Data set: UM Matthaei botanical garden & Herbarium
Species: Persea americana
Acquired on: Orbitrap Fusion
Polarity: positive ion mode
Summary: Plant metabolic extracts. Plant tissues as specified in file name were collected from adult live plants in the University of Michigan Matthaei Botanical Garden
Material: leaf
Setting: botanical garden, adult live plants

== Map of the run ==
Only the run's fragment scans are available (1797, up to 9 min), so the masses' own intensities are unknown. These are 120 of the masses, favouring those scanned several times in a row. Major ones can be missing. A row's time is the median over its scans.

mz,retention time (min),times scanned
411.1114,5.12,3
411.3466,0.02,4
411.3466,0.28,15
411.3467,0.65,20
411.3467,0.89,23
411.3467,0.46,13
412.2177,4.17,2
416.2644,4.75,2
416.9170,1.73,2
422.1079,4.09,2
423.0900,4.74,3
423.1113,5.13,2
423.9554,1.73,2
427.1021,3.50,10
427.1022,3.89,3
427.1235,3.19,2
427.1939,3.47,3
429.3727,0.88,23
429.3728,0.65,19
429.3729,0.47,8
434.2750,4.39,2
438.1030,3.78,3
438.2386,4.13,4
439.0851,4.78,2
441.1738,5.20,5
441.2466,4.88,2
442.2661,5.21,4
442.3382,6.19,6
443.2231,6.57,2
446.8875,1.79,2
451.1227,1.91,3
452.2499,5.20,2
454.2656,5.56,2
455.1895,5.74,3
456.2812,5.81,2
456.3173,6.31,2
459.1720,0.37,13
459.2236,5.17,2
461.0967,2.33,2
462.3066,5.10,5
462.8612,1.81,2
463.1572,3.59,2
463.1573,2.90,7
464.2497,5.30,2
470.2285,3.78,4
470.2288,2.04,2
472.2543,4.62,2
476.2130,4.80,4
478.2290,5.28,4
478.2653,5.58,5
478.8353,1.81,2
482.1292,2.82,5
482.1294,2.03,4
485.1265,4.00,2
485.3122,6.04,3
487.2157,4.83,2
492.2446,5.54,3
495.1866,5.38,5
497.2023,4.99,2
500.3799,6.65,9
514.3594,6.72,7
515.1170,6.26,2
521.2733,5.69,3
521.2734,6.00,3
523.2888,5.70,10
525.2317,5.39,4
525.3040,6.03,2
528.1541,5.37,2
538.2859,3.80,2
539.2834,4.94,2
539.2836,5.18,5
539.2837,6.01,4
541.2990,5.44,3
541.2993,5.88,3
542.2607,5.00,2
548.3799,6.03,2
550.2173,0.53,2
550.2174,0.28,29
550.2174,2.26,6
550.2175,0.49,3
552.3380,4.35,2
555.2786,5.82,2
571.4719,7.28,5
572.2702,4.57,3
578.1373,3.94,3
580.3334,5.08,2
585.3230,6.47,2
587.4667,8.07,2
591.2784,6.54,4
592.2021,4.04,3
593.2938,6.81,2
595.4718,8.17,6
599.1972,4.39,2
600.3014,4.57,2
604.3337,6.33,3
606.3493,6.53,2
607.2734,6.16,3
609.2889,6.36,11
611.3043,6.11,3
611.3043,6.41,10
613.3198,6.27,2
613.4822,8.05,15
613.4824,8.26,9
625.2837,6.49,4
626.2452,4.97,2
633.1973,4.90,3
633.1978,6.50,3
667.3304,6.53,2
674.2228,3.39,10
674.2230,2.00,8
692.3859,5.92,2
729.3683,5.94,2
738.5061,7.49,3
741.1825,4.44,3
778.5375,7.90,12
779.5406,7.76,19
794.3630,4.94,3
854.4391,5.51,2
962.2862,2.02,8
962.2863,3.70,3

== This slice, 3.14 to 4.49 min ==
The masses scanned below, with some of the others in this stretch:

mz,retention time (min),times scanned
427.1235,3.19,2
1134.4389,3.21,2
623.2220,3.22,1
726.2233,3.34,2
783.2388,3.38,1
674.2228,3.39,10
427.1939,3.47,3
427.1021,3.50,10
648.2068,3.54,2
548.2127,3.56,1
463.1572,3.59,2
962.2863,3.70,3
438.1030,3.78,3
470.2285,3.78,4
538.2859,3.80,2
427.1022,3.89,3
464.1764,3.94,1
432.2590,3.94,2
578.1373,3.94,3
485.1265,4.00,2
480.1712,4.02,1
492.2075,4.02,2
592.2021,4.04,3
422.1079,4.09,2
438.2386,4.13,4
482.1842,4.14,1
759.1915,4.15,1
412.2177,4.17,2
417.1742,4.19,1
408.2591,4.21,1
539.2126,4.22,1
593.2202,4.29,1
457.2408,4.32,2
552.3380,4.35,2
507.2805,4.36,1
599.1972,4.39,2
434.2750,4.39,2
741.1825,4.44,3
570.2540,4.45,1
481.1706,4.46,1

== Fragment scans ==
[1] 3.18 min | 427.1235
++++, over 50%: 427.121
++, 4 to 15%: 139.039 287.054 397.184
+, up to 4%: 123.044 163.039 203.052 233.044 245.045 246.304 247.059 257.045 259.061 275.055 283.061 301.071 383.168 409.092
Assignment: Losses from the precursor: C6H12O6 to 247.059. By mass alone: 139.039 C7H7O3+, 123.044 C7H7O2+.

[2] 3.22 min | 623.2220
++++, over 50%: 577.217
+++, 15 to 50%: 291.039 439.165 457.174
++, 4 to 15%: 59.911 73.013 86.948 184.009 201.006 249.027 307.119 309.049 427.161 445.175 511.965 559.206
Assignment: Losses from the precursor: CH2O2 to 577.217, CH2O2 + H2O to 559.206. Ranked ion formulas (unconfirmed): C32H35N2O11+, score 0.19; C25H40N2O14P+, score 0.13.

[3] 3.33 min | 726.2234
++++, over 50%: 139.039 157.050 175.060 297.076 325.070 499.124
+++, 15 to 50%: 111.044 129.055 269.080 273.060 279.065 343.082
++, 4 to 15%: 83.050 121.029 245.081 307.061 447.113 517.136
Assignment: Likely formula C32H36O18 ([M+NH4]+, ion C32H40NO18+). Confidence 0.91.
Candidates for C32H36O18 [M+NH4]+, with the chance of each:
  O=C(OC1CC(O)(C(=O)O)CC(O)C1O)C1C(C(=O)OC2CC(O)(C(=O)O)CC(O)C2O)C(c2ccc(O)c(O)c2)C1c1ccc(O)c(O)c1 0.12
  not listed 0.88
Peak formulas, by exact mass:
  83.050: C5H7O+
  111.044: C6H7O2+
  121.029: C7H5O2+
  129.055: C6H9O3+
  139.039: C7H7O3+
  157.050: C7H9O4+
  175.060: C7H11O5+
  245.081: C14H13O4+
  269.080: C16H13O4+
  273.060: C11H13O8+
  279.065: C17H11O4+
  297.076: C17H13O5+
  307.061: C18H11O5+
  325.070: C18H13O6+
  343.082: C18H15O7+
  447.113: C18H23O13+
  499.124: C25H23O11+
  517.136: C25H25O12+

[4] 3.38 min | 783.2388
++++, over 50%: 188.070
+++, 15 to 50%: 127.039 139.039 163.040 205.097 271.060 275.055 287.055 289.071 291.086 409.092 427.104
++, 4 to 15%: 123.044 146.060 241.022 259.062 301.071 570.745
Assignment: Tentative composition C41H39N2O14+. Confidence 0.68.
Peak formulas, by exact mass:
  123.044: C7H7O2+
  127.039: C6H7O3+
  139.039: C7H7O3+
  146.060: C9H8NO+
  163.040: C9H7O3+
  188.070: C11H10NO2+
  205.097: C11H13N2O2+
  271.060: C15H11O5+
  275.055: C14H11O6+
  287.055: C15H11O6+
  289.071: C15H13O6+
  291.086: C15H15O6+
  301.071: C16H13O6+
  409.092: C22H17O8+
  427.104: C22H19O9+

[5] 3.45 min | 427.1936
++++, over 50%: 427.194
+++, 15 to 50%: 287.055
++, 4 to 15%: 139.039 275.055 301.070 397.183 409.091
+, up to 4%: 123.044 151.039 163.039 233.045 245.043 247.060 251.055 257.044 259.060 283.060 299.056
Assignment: Losses from the precursor: CH2O to 397.183. By mass alone: 139.039 C7H7O3+, 123.044 C7H7O2+.

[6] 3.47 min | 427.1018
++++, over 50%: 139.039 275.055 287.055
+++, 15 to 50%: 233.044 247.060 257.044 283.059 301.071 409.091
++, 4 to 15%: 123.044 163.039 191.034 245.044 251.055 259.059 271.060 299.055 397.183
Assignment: Likely formula C22H18O9 ([M+H]+, ion C22H19O9+). Confidence 0.96.
Peak formulas, by exact mass:
  123.044: C7H7O2+
  139.039: C7H7O3+
  163.039: C9H7O3+
  191.034: C10H7O4+
  233.044: C12H9O5+
  245.044: C13H9O5+
  247.060: C13H11O5+
  251.055: C12H11O6+
  257.044: C14H9O5+
  271.060: C15H11O5+
  275.055: C14H11O6+
  283.059: C16H11O5+
  287.055: C15H11O6+
  299.055: C16H11O6+
  301.071: C16H13O6+
  409.091: C22H17O8+ loss of H2O

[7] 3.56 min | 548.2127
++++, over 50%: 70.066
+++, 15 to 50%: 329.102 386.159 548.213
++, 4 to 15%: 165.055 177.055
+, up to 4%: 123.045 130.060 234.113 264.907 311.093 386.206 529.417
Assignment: Likely formula C27H33NO11 ([M+H]+, ion C27H34NO11+). Confidence 0.96. Class: Flavonoids.
Peak formulas, by exact mass:
  70.066: C4H8N+
  165.055: C9H9O3+
  177.055: C10H9O3+
  329.102: C18H17O6+
  386.159: C21H24NO6+
  548.213: precursor

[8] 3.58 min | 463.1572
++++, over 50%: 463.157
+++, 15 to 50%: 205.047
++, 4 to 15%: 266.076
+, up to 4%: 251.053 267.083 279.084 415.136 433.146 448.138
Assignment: Tentatively COc1cc(C(O)C(CO)Oc2c(OC)cc(C(O)C(O)CO)cc2OC)ccc1O (C21H28O10, [M+Na]+). Confidence 0.61.
Candidates for C21H28O10 [M+Na]+, with the chance of each:
  COc1cc(C(O)C(CO)Oc2c(OC)cc(C(O)C(O)CO)cc2OC)ccc1O 0.61
  not listed 0.39
Peak formulas, by exact mass:
  205.047: C9H10NaO4+
  266.076: C11H15NaO6+•
  267.083: C11H16NaO6+
  279.084: C12H16NaO6+
  415.136: C20H24NaO8+ loss of CH4O2
  463.157: precursor

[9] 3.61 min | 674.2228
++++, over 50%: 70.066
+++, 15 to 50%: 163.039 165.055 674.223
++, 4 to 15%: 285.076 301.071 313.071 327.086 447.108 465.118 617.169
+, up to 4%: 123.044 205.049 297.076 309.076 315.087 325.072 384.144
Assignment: By mass alone: 70.066 C4H8N+. Commonly read as 70.066 (proline immonium), though other structures fit. Ranked ion formulas (unconfirmed): C36H36NO12+, score 0.44.

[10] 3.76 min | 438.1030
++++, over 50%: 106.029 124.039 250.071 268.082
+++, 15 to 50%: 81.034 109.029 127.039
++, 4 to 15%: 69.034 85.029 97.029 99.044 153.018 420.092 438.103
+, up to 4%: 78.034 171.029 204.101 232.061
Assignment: The ion is C19H20NO11+. Confidence 1.00.
Peak formulas, by exact mass:
  69.034: C4H5O+
  81.034: C5H5O+
  85.029: C4H5O2+
  97.029: C5H5O2+
  99.044: C5H7O2+
  106.029: C6H4NO+
  109.029: C6H5O2+
  124.039: C6H6NO2+
  127.039: C6H7O3+
  153.018: C7H5O4+
  250.071: C12H12NO5+
  268.082: C12H14NO6+
  420.092: C19H18NO10+ loss of H2O
  438.103: precursor

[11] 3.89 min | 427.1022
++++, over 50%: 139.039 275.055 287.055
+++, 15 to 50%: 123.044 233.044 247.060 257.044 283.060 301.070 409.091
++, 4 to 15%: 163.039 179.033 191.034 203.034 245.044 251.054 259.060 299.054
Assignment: Likely formula C22H18O9 ([M+H]+, ion C22H19O9+). Confidence 0.96.
Peak formulas, by exact mass:
  123.044: C7H7O2+
  139.039: C7H7O3+
  163.039: C9H7O3+
  179.033: C9H7O4+
  191.034: C10H7O4+
  203.034: C11H7O4+
  233.044: C12H9O5+
  245.044: C13H9O5+
  247.060: C13H11O5+
  251.054: C12H11O6+
  257.044: C14H9O5+
  259.060: C14H11O5+
  275.055: C14H11O6+
  283.060: C16H11O5+
  287.055: C15H11O6+
  299.054: C16H11O6+
  301.070: C16H13O6+
  409.091: C22H17O8+ loss of H2O

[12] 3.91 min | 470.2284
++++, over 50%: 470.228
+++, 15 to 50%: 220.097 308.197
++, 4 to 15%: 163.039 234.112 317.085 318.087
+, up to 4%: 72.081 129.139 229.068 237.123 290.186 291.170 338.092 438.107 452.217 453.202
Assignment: [M+H]+ of C25H31N3O6; a weak lead is NCCCN(CCCCNC(=O)C=Cc1ccc(O)c(O)c1)C(=O)C=Cc1ccc(O)c(O)c1 or something close to it. Confidence 0.52.
Peak formulas, by exact mass:
  163.039: C9H7O3+
  220.097: C12H14NO3+
  234.112: C13H16NO3+
  291.170: C16H23N2O3+
  308.197: C16H26N3O3+
  470.228: precursor

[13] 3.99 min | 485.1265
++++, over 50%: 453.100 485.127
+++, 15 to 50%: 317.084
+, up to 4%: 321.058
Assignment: Likely formula C19H26O13 ([M+Na]+, ion C19H26NaO13+). Confidence 0.96.
Peak formulas, by exact mass:
  317.084: C11H18NaO9+
  453.100: C18H22NaO12+ loss of CH4O
  485.127: precursor

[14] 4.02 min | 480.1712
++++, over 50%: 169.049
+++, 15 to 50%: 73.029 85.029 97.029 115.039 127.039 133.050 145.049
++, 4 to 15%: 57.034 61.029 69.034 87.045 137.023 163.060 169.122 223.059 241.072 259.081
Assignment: Elutes with scan 13, and the two masses fit one molecule, C19H26O13, as [M+Na]+ there and [M+NH4]+ here. That would make the ion C19H30NO13+.
Peak formulas, by exact mass:
  57.034: C3H5O+
  61.029: C2H5O2+
  69.034: C4H5O+
  73.029: C3H5O2+
  85.029: C4H5O2+
  87.045: C4H7O2+
  97.029: C5H5O2+
  115.039: C5H7O3+
  127.039: C6H7O3+
  133.050: C5H9O4+
  137.023: C7H5O3+
  145.049: C6H9O4+
  163.060: C6H11O5+
  169.049: C8H9O4+
  223.059: C11H11O5+
  241.072: C11H13O6+
  259.081: C11H15O7+

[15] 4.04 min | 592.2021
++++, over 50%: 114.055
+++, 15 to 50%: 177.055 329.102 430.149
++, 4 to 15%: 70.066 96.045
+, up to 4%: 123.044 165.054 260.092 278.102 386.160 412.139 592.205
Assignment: Tentative composition C28H34NO13+. Confidence 0.75.
Peak formulas, by exact mass:
  70.066: C4H8N+
  96.045: C5H6NO+
  114.055: C5H8NO2+
  177.055: C10H9O3+
  329.102: C18H17O6+
  430.149: C22H24NO8+
  592.205: precursor

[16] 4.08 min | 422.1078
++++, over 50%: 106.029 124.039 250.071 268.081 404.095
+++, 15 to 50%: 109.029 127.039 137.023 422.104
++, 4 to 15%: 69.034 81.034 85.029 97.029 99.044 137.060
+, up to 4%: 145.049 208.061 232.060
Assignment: Likely formula C19H19NO10 ([M+H]+, ion C19H20NO10+). Confidence 0.99.
Peak formulas, by exact mass:
  69.034: C4H5O+
  81.034: C5H5O+
  85.029: C4H5O2+
  97.029: C5H5O2+
  99.044: C5H7O2+
  106.029: C6H4NO+
  109.029: C6H5O2+
  124.039: C6H6NO2+
  127.039: C6H7O3+
  137.023: C7H5O3+
  137.060: C8H9O2+
  250.071: C12H12NO5+
  268.081: C12H14NO6+
  422.104: precursor

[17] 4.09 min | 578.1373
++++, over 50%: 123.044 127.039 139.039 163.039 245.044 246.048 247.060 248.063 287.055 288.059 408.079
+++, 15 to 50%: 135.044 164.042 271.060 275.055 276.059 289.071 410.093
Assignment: By mass alone: 139.039 C7H7O3+, 127.039 C6H7O3+, 123.044 C7H7O2+.

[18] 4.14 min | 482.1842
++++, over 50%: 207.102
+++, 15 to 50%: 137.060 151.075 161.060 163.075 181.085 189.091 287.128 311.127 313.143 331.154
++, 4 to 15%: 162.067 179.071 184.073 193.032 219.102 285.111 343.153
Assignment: Tentative composition C23H32NO8S+. Confidence 0.83.
Peak formulas, by exact mass:
  137.060: C8H9O2+
  151.075: C9H11O2+
  161.060: C10H9O2+
  163.075: C10H11O2+
  179.071: C10H11O3+
  181.085: C10H13O3+
  189.091: C12H13O2+
  193.032: C10H9O2S+
  207.102: C12H15O3+
  219.102: C13H15O3+
  285.111: C17H17O4+
  287.128: C17H19O4+
  311.127: C19H19O4+
  313.143: C19H21O4+
  331.154: C19H23O5+
  343.153: C20H23O5+

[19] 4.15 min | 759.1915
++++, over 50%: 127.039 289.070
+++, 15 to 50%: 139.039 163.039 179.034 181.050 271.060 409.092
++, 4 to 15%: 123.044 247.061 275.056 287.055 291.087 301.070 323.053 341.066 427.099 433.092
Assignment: Likely formula C39H34O16 ([M+H]+, ion C39H35O16+). Confidence 0.96. Class: Flavonoids.
Peak formulas, by exact mass:
  123.044: C7H7O2+
  127.039: C6H7O3+
  139.039: C7H7O3+
  163.039: C9H7O3+
  179.034: C9H7O4+
  181.050: C9H9O4+
  247.061: C13H11O5+
  271.060: C15H11O5+
  275.056: C14H11O6+
  287.055: C15H11O6+
  289.070: C15H13O6+
  291.087: C15H15O6+
  301.070: C16H13O6+
  341.066: C18H13O7+
  409.092: C22H17O8+
  433.092: C24H17O8+

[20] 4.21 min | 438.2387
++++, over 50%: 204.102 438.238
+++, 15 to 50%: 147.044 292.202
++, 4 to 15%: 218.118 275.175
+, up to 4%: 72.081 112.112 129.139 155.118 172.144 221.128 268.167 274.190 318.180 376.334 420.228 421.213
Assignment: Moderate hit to Dicoumaroyl Spermidine, O=C(C=Cc1ccc(O)cc1)NCCCCNCCCNC(=O)C=Cc1ccc(O)cc1; C25H31N3O4 as [M+H]+. The formula is firmer than the structure. Class: Benzenoids / Benzene and substituted derivatives.
Peak formulas, by exact mass:
  72.081: C4H10N+
  129.139: C7H17N2+
  147.044: C9H7O2+
  172.144: C8H18N3O+
  204.102: C12H14NO2+
  221.128: C12H17N2O2+
  274.190: C16H24N3O+
  275.175: C16H23N2O2+
  292.202: C16H26N3O2+
  420.228: C25H30N3O3+ loss of H2O
  421.213: C25H29N2O4+ loss of NH3
  438.238: precursor

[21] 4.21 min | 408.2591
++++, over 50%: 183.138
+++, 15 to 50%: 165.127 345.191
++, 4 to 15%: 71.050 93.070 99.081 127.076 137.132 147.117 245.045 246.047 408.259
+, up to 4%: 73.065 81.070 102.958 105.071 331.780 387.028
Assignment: Ranked ion formulas (unconfirmed): C19H38NO8+, score 0.88. The first would be C19H34O8 as [M+NH4]+. If C19H38NO8+: peaks explained: 345.191 C17H29O7+, 183.138 C11H19O2+, 165.127 C11H17O+, 147.117 C11H15+, 137.132 C10H17+, 127.076 C7H11O2+, 99.081 C6H11O+, 93.070 C7H9+, 71.050 C4H7O+.

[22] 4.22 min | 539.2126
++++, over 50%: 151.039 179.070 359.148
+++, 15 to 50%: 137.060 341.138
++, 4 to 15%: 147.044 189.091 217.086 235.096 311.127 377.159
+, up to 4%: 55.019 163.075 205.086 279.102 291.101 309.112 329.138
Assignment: Likely formula C26H34O12 ([M+H]+, ion C26H35O12+). Confidence 0.99. Class: Lignan glycosides.
Peak formulas, by exact mass:
  137.060: C8H9O2+
  147.044: C9H7O2+
  151.039: C8H7O3+
  179.070: C10H11O3+
  189.091: C12H13O2+
  217.086: C13H13O3+
  235.096: C13H15O4+
  311.127: C19H19O4+
  341.138: C20H21O5+
  359.148: C20H23O6+
  377.159: C20H25O7+

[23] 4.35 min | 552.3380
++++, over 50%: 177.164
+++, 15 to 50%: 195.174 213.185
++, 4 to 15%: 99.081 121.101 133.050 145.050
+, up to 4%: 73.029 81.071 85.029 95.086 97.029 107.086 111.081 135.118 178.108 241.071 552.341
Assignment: [M+NH4]+ of C26H46O11; a weak lead is CC1=C(CCC(C)OC2OC(CO)C(O)C(O)C2O)C(C)(C)CC(OC2OC(CO)C(O)C(C)C2O)C1 or something close to it. Confidence 0.50.
Candidates for C26H46O11 [M+NH4]+, with the chance of each:
  CC1=C(CCC(C)OC2OC(CO)C(O)C(O)C2O)C(C)(C)CC(OC2OC(CO)C(O)C(C)C2O)C1 0.39
  not listed 0.61
Peak formulas, by exact mass:
  99.081: C6H11O+
  121.101: C9H13+
  133.050: C5H9O4+
  145.050: C6H9O4+
  177.164: C13H21+
  195.174: C13H23O+
  213.185: C13H25O2+
  552.341: precursor

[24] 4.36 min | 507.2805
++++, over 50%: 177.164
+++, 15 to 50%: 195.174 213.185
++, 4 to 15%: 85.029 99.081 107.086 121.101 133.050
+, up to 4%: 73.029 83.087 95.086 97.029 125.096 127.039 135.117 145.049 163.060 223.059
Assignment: The ion is C24H43O11+. Confidence 1.00. Class: Prenol lipids.
Peak formulas, by exact mass:
  85.029: C4H5O2+
  99.081: C6H11O+
  107.086: C8H11+
  121.101: C9H13+
  133.050: C5H9O4+
  177.164: C13H21+
  195.174: C13H23O+
  213.185: C13H25O2+

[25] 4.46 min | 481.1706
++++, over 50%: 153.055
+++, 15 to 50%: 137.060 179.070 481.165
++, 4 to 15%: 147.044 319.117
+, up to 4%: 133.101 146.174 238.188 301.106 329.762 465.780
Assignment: The ion is C23H29O11+. Confidence 1.00. Class: Flavonoids.
Peak formulas, by exact mass:
  137.060: C8H9O2+
  147.044: C9H7O2+
  153.055: C8H9O3+
  179.070: C10H11O3+
  319.117: C17H19O6+
  481.165: precursor

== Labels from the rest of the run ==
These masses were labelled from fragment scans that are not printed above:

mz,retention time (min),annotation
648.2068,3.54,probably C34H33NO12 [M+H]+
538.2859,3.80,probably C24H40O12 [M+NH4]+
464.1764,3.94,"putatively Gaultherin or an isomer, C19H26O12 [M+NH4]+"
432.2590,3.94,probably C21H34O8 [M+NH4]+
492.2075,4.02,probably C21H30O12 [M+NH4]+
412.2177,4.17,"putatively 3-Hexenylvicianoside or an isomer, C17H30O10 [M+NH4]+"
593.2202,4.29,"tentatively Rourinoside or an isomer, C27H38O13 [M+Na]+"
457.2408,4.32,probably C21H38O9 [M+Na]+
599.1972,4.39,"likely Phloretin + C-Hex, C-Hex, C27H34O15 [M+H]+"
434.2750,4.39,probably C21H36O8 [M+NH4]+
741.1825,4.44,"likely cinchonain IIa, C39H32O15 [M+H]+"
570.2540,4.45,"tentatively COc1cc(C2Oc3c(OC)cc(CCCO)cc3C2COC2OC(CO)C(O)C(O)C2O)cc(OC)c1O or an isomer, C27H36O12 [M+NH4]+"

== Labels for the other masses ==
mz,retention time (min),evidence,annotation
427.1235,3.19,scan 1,unlabelled
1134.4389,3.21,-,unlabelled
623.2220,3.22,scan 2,unlabelled
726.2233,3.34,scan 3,probably C32H36O18 [M+NH4]+
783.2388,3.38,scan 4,tentatively C41H39N2O14+
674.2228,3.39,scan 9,unlabelled
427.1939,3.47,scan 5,unlabelled
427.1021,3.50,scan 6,probably C22H18O9 [M+H]+
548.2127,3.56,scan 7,probably C27H33NO11 [M+H]+
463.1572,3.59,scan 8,"tentatively COc1cc(C(O)C(CO)Oc2c(OC)cc(C(O)C(O)CO)cc2OC)ccc1O, C21H28O10 [M+Na]+"
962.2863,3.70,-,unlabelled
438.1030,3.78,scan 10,C19H20NO11+
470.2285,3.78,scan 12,"tentatively NCCCN(CCCCNC(=O)C=Cc1ccc(O)c(O)c1)C(=O)C=Cc1ccc(O)c(O)c1 or an isomer, C25H31N3O6 [M+H]+"
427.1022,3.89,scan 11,probably C22H18O9 [M+H]+
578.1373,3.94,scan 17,unlabelled
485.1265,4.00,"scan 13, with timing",probably [M+Na]+ of the molecule that gives 480.1712 (C19H26O13)
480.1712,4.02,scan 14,probably C19H26O13 [M+NH4]+
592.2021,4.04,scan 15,tentatively C28H34NO13+
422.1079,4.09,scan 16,probably C19H19NO10 [M+H]+
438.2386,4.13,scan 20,"tentatively Dicoumaroyl Spermidine or an isomer, C25H31N3O4 [M+H]+"
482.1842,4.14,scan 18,tentatively C23H32NO8S+
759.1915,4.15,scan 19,probably C39H34O16 [M+H]+
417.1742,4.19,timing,probably [M+Na]+ of the molecule that gives 412.2177 (putatively 3-Hexenylvicianoside or an isomer)
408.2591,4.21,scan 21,unlabelled
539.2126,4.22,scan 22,probably C26H34O12 [M+H]+
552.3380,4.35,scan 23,"tentatively CC1=C(CCC(C)OC2OC(CO)C(O)C(O)C2O)C(C)(C)CC(OC2OC(CO)C(O)C(C)C2O)C1 or an isomer, C26H46O11 [M+NH4]+"
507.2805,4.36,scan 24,C24H43O11+
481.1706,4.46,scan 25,C23H29O11+

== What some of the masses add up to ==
- At 4.02 min, 2 masses probably come from one molecule, C19H26O13: 480.1712 [M+NH4]+ and 485.1265 [M+Na]+.
- At 4.17 min, 2 masses probably come from one molecule, putatively 3-Hexenylvicianoside or an isomer (C17H30O10): 412.2177 [M+NH4]+ and 417.1742 [M+Na]+.